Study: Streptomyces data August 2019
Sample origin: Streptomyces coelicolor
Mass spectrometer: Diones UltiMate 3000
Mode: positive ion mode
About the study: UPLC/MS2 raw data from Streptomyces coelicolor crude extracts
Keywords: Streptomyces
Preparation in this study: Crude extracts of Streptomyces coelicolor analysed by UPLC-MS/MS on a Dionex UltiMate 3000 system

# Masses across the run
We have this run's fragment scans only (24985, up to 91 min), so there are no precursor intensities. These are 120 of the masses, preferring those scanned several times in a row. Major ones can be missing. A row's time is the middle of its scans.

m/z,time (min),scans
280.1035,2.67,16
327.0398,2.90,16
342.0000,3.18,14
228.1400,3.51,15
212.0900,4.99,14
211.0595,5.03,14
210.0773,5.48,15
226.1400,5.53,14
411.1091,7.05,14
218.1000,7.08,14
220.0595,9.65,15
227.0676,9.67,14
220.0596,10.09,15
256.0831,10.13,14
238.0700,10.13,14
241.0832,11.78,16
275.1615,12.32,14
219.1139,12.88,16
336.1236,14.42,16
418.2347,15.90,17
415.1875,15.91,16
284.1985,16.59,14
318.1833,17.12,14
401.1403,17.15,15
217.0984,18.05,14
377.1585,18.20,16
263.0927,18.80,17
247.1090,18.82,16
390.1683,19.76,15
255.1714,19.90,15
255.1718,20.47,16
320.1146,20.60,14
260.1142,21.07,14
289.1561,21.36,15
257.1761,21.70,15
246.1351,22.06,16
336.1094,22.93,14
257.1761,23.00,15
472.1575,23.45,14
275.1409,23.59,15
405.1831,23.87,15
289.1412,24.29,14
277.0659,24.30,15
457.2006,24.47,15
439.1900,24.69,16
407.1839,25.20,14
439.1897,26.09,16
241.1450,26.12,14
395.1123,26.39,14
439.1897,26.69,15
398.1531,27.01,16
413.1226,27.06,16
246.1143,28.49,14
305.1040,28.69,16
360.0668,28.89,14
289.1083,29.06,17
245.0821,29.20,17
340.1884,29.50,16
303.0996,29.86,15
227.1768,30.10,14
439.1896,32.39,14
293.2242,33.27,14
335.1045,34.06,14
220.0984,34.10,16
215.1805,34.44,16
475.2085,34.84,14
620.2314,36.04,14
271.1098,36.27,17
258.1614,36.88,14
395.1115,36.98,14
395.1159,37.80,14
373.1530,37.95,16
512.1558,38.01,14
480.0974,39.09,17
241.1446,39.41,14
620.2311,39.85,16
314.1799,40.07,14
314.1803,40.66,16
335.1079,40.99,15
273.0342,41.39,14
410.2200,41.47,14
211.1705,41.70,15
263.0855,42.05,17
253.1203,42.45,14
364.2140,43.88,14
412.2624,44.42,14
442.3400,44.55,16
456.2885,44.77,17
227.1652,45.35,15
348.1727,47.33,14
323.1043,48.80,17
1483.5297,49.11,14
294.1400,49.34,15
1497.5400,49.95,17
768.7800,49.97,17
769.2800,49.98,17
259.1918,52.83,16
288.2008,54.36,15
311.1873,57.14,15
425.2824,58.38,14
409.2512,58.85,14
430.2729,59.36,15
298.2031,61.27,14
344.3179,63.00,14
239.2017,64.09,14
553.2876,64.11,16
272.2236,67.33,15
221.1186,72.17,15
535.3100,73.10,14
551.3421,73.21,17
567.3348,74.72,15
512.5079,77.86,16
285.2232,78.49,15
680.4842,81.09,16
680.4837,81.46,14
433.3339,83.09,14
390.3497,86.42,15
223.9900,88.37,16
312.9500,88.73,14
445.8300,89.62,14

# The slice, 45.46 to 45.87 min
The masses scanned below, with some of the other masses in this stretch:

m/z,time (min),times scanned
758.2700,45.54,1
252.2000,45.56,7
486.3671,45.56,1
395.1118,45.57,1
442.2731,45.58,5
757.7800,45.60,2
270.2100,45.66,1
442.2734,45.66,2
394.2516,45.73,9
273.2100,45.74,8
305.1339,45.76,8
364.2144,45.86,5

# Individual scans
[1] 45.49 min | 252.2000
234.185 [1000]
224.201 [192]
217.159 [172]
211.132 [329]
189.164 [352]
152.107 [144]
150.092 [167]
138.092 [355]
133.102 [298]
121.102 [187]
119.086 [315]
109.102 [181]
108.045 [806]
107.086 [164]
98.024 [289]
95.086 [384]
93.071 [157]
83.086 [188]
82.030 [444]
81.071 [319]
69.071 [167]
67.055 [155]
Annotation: Best ion formula, uncertain: C15H26NO2+. Estimated probability 0.79.

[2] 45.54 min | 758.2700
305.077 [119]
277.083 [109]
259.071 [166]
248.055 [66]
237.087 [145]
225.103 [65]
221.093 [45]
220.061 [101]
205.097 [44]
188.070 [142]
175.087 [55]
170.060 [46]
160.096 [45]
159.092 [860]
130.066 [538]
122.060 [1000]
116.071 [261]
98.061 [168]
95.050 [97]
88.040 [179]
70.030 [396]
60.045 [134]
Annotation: Small ions: 159.092 C10H11N2+, 130.066 C9H8N+, 116.071 C5H10NO2+, 88.040 C3H6NO2+, 70.030 C3H4NO+.

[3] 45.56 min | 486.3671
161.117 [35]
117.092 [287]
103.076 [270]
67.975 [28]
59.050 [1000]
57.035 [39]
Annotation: Ion C23H52NO9+, likely [M+NH4]+ of C23H48O9; structure open. Estimated probability 0.97. Likely class: Organooxygen compounds.
Structure candidates for C23H48O9 [M+NH4]+, most likely first:
  0.09 CC(O)COC(C)COC(C)COC(C)COC(C)COC(C)COC(C)COCCO (in silico)
  0.03 CC(CO)OCC(C)OCC(C)OCC(C)OCC(C)OCC(C)OCC(C)OCCO (in silico)
  0.88 not listed

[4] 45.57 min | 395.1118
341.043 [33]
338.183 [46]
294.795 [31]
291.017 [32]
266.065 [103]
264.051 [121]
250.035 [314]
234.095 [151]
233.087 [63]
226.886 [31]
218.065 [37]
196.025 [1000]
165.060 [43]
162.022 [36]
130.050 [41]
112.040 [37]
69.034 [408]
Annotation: Ion C18H23N2O4S2+, likely [M+H]+ of C18H22N2O4S2; structure open. Estimated probability 0.85.

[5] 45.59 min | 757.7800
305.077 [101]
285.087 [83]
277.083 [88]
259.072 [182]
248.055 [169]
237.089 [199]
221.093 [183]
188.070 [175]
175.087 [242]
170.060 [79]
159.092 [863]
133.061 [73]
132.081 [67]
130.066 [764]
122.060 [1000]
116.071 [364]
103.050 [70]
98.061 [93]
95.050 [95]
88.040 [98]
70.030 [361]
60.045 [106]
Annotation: Small ions: 159.092 C10H11N2+, 130.066 C9H8N+, 116.071 C5H10NO2+, 70.030 C3H4NO+, 60.045 C2H6NO+.

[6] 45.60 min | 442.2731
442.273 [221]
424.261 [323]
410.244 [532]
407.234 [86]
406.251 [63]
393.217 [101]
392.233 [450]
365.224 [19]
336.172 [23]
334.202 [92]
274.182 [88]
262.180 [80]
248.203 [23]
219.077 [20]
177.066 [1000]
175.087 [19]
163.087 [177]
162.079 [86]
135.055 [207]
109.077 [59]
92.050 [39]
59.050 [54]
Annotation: Neutral losses: H2O to 424.261, CH4O to 410.244. Best ion formula, uncertain: C25H36N3O4+. Estimated probability 0.59.

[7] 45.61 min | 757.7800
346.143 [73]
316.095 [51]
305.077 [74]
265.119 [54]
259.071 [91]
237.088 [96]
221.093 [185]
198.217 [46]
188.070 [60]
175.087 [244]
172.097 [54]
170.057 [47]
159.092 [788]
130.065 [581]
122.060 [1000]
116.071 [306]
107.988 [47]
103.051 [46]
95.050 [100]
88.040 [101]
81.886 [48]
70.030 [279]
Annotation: Small ions: 159.092 C10H11N2+, 130.065 C9H8N+, 116.071 C5H10NO2+, 88.040 C3H6NO2+, 70.030 C3H4NO+.

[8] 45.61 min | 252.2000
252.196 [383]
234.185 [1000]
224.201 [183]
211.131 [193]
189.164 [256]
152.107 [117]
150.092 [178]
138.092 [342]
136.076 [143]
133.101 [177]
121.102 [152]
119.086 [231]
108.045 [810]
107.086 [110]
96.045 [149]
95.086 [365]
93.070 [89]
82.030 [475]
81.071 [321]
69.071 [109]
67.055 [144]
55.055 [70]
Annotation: Best ion formula, uncertain: C15H26NO2+. Estimated probability 0.79.

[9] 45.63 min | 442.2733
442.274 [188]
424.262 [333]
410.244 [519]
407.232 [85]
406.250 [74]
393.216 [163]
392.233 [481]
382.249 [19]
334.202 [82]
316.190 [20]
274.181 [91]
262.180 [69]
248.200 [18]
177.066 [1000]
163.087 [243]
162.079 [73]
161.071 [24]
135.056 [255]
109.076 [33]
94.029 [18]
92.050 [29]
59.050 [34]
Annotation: Neutral losses: H2O to 424.262. Best ion formula, uncertain: C25H36N3O4+. Estimated probability 0.59.

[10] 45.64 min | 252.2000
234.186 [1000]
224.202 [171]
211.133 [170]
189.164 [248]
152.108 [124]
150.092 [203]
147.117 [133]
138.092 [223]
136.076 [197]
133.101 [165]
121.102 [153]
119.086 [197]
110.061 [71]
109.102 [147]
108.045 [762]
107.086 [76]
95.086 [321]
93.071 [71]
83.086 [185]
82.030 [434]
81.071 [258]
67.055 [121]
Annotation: Best ion formula, uncertain: C15H26NO2+. Estimated probability 0.79.

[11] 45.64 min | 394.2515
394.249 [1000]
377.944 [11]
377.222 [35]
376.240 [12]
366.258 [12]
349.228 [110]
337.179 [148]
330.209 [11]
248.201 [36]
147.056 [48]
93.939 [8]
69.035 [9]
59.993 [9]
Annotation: Best ion formula, uncertain: C24H32N3O2+. Estimated probability 0.83.

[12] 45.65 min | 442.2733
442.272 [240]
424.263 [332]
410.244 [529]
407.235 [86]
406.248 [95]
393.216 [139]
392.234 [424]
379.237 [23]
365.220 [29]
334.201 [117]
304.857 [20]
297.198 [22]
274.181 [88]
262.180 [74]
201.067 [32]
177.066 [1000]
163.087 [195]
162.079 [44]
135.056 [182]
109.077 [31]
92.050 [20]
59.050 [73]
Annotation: Neutral losses: H2O to 424.263. Best ion formula, uncertain: C25H36N3O4+. Estimated probability 0.59.

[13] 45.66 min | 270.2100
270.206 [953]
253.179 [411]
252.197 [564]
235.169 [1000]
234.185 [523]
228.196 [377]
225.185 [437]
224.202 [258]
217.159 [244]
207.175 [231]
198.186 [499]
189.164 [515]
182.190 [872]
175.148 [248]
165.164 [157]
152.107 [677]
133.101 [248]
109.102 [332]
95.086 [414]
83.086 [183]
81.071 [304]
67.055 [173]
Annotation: Best ion formula, uncertain: C15H28NO3+. Estimated probability 0.80.

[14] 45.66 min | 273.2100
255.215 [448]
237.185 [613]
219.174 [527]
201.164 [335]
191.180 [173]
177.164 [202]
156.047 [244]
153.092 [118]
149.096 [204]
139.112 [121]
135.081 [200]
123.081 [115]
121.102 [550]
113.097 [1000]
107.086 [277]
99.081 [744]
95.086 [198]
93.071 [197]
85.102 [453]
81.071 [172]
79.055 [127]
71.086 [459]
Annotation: Small ions: 95.086 C7H11+, 85.102 C6H13+, 81.071 C6H9+, 71.086 C5H11+.

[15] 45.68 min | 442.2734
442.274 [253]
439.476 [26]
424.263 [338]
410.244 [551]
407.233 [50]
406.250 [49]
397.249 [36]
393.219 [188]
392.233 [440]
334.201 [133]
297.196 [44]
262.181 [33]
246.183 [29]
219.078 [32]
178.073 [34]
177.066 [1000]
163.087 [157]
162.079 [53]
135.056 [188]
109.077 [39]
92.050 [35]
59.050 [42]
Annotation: Neutral losses: H2O to 424.263, CH4O to 410.244. Best ion formula, uncertain: C25H36N3O4+. Estimated probability 0.59.

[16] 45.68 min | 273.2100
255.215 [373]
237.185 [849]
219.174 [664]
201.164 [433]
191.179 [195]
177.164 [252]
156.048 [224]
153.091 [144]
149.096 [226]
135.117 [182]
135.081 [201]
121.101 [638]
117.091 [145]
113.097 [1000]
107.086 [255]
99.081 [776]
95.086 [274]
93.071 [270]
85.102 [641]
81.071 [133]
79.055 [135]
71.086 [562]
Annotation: Small ions: 95.086 C7H11+, 85.102 C6H13+, 81.071 C6H9+, 71.086 C5H11+.

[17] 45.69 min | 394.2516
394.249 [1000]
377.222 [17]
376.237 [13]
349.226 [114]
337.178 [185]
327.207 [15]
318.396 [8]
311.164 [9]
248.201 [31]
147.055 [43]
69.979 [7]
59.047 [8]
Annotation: Best ion formula, uncertain: C24H32N3O2+. Estimated probability 0.83.

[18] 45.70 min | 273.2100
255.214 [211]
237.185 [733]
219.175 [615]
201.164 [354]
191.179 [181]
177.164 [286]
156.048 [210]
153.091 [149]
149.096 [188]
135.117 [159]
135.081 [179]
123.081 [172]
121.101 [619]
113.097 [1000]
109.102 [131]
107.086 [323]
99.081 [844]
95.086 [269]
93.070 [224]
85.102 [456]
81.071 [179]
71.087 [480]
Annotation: Small ions: 109.102 C8H13+, 95.086 C7H11+, 85.102 C6H13+, 81.071 C6H9+, 71.087 C5H11+.

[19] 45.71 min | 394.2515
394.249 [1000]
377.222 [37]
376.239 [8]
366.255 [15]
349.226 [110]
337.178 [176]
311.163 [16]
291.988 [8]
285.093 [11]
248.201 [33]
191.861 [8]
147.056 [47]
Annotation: Best ion formula, uncertain: C24H32N3O2+. Estimated probability 0.83.

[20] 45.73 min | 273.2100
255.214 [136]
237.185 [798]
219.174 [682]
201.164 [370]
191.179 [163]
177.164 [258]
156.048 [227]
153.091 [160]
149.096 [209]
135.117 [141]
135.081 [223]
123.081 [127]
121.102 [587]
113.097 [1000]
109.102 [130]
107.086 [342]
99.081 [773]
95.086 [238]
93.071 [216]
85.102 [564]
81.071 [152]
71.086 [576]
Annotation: Small ions: 109.102 C8H13+, 95.086 C7H11+, 85.102 C6H13+, 81.071 C6H9+, 71.086 C5H11+.

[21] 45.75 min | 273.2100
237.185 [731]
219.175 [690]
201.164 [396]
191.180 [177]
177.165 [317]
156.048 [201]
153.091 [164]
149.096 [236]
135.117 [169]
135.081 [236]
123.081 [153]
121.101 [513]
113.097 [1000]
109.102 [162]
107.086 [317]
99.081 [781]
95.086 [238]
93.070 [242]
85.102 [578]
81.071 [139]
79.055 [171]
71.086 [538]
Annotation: Small ions: 109.102 C8H13+, 95.086 C7H11+, 85.102 C6H13+, 81.071 C6H9+, 71.086 C5H11+.

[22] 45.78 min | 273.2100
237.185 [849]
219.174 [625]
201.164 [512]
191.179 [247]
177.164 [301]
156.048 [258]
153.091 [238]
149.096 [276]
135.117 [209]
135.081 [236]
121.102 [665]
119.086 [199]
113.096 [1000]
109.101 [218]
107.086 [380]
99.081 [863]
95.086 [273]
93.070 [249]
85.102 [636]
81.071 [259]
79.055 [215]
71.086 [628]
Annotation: Small ions: 109.101 C8H13+, 95.086 C7H11+, 85.102 C6H13+, 81.071 C6H9+, 71.086 C5H11+.

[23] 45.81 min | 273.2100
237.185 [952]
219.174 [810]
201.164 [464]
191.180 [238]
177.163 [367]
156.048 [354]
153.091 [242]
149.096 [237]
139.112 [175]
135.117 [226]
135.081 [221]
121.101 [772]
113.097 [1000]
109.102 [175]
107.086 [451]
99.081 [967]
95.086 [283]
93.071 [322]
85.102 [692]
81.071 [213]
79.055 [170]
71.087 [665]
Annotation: Small ions: 109.102 C8H13+, 95.086 C7H11+, 85.102 C6H13+, 81.071 C6H9+, 71.087 C5H11+.

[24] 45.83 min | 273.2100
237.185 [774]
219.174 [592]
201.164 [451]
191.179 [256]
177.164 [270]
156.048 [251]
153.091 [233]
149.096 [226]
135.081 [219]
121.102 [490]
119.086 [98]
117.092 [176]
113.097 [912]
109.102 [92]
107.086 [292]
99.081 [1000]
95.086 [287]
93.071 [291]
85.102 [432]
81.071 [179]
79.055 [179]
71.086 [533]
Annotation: Small ions: 109.102 C8H13+, 95.086 C7H11+, 85.102 C6H13+, 81.071 C6H9+, 71.086 C5H11+.

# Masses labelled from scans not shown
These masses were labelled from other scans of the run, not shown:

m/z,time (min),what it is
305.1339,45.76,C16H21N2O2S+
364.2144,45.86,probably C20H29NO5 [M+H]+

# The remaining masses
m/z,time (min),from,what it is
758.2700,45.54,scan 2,unlabelled
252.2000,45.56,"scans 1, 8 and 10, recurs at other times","tentatively C15H26NO2+ (perhaps background, or a peak's tail)"
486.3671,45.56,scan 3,probably C23H48O9 [M+NH4]+
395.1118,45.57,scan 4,probably C18H22N2O4S2 [M+H]+
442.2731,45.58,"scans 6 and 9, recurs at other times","tentatively C25H36N3O4+ (perhaps background, or a peak's tail)"
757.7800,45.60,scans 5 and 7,unlabelled
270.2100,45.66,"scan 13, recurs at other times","tentatively C15H28NO3+ (perhaps background, or a peak's tail)"
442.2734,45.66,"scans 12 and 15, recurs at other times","tentatively C25H36N3O4+ (perhaps background, or a peak's tail)"
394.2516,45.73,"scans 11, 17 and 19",tentatively C24H32N3O2+
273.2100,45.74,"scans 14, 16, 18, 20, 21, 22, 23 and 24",unlabelled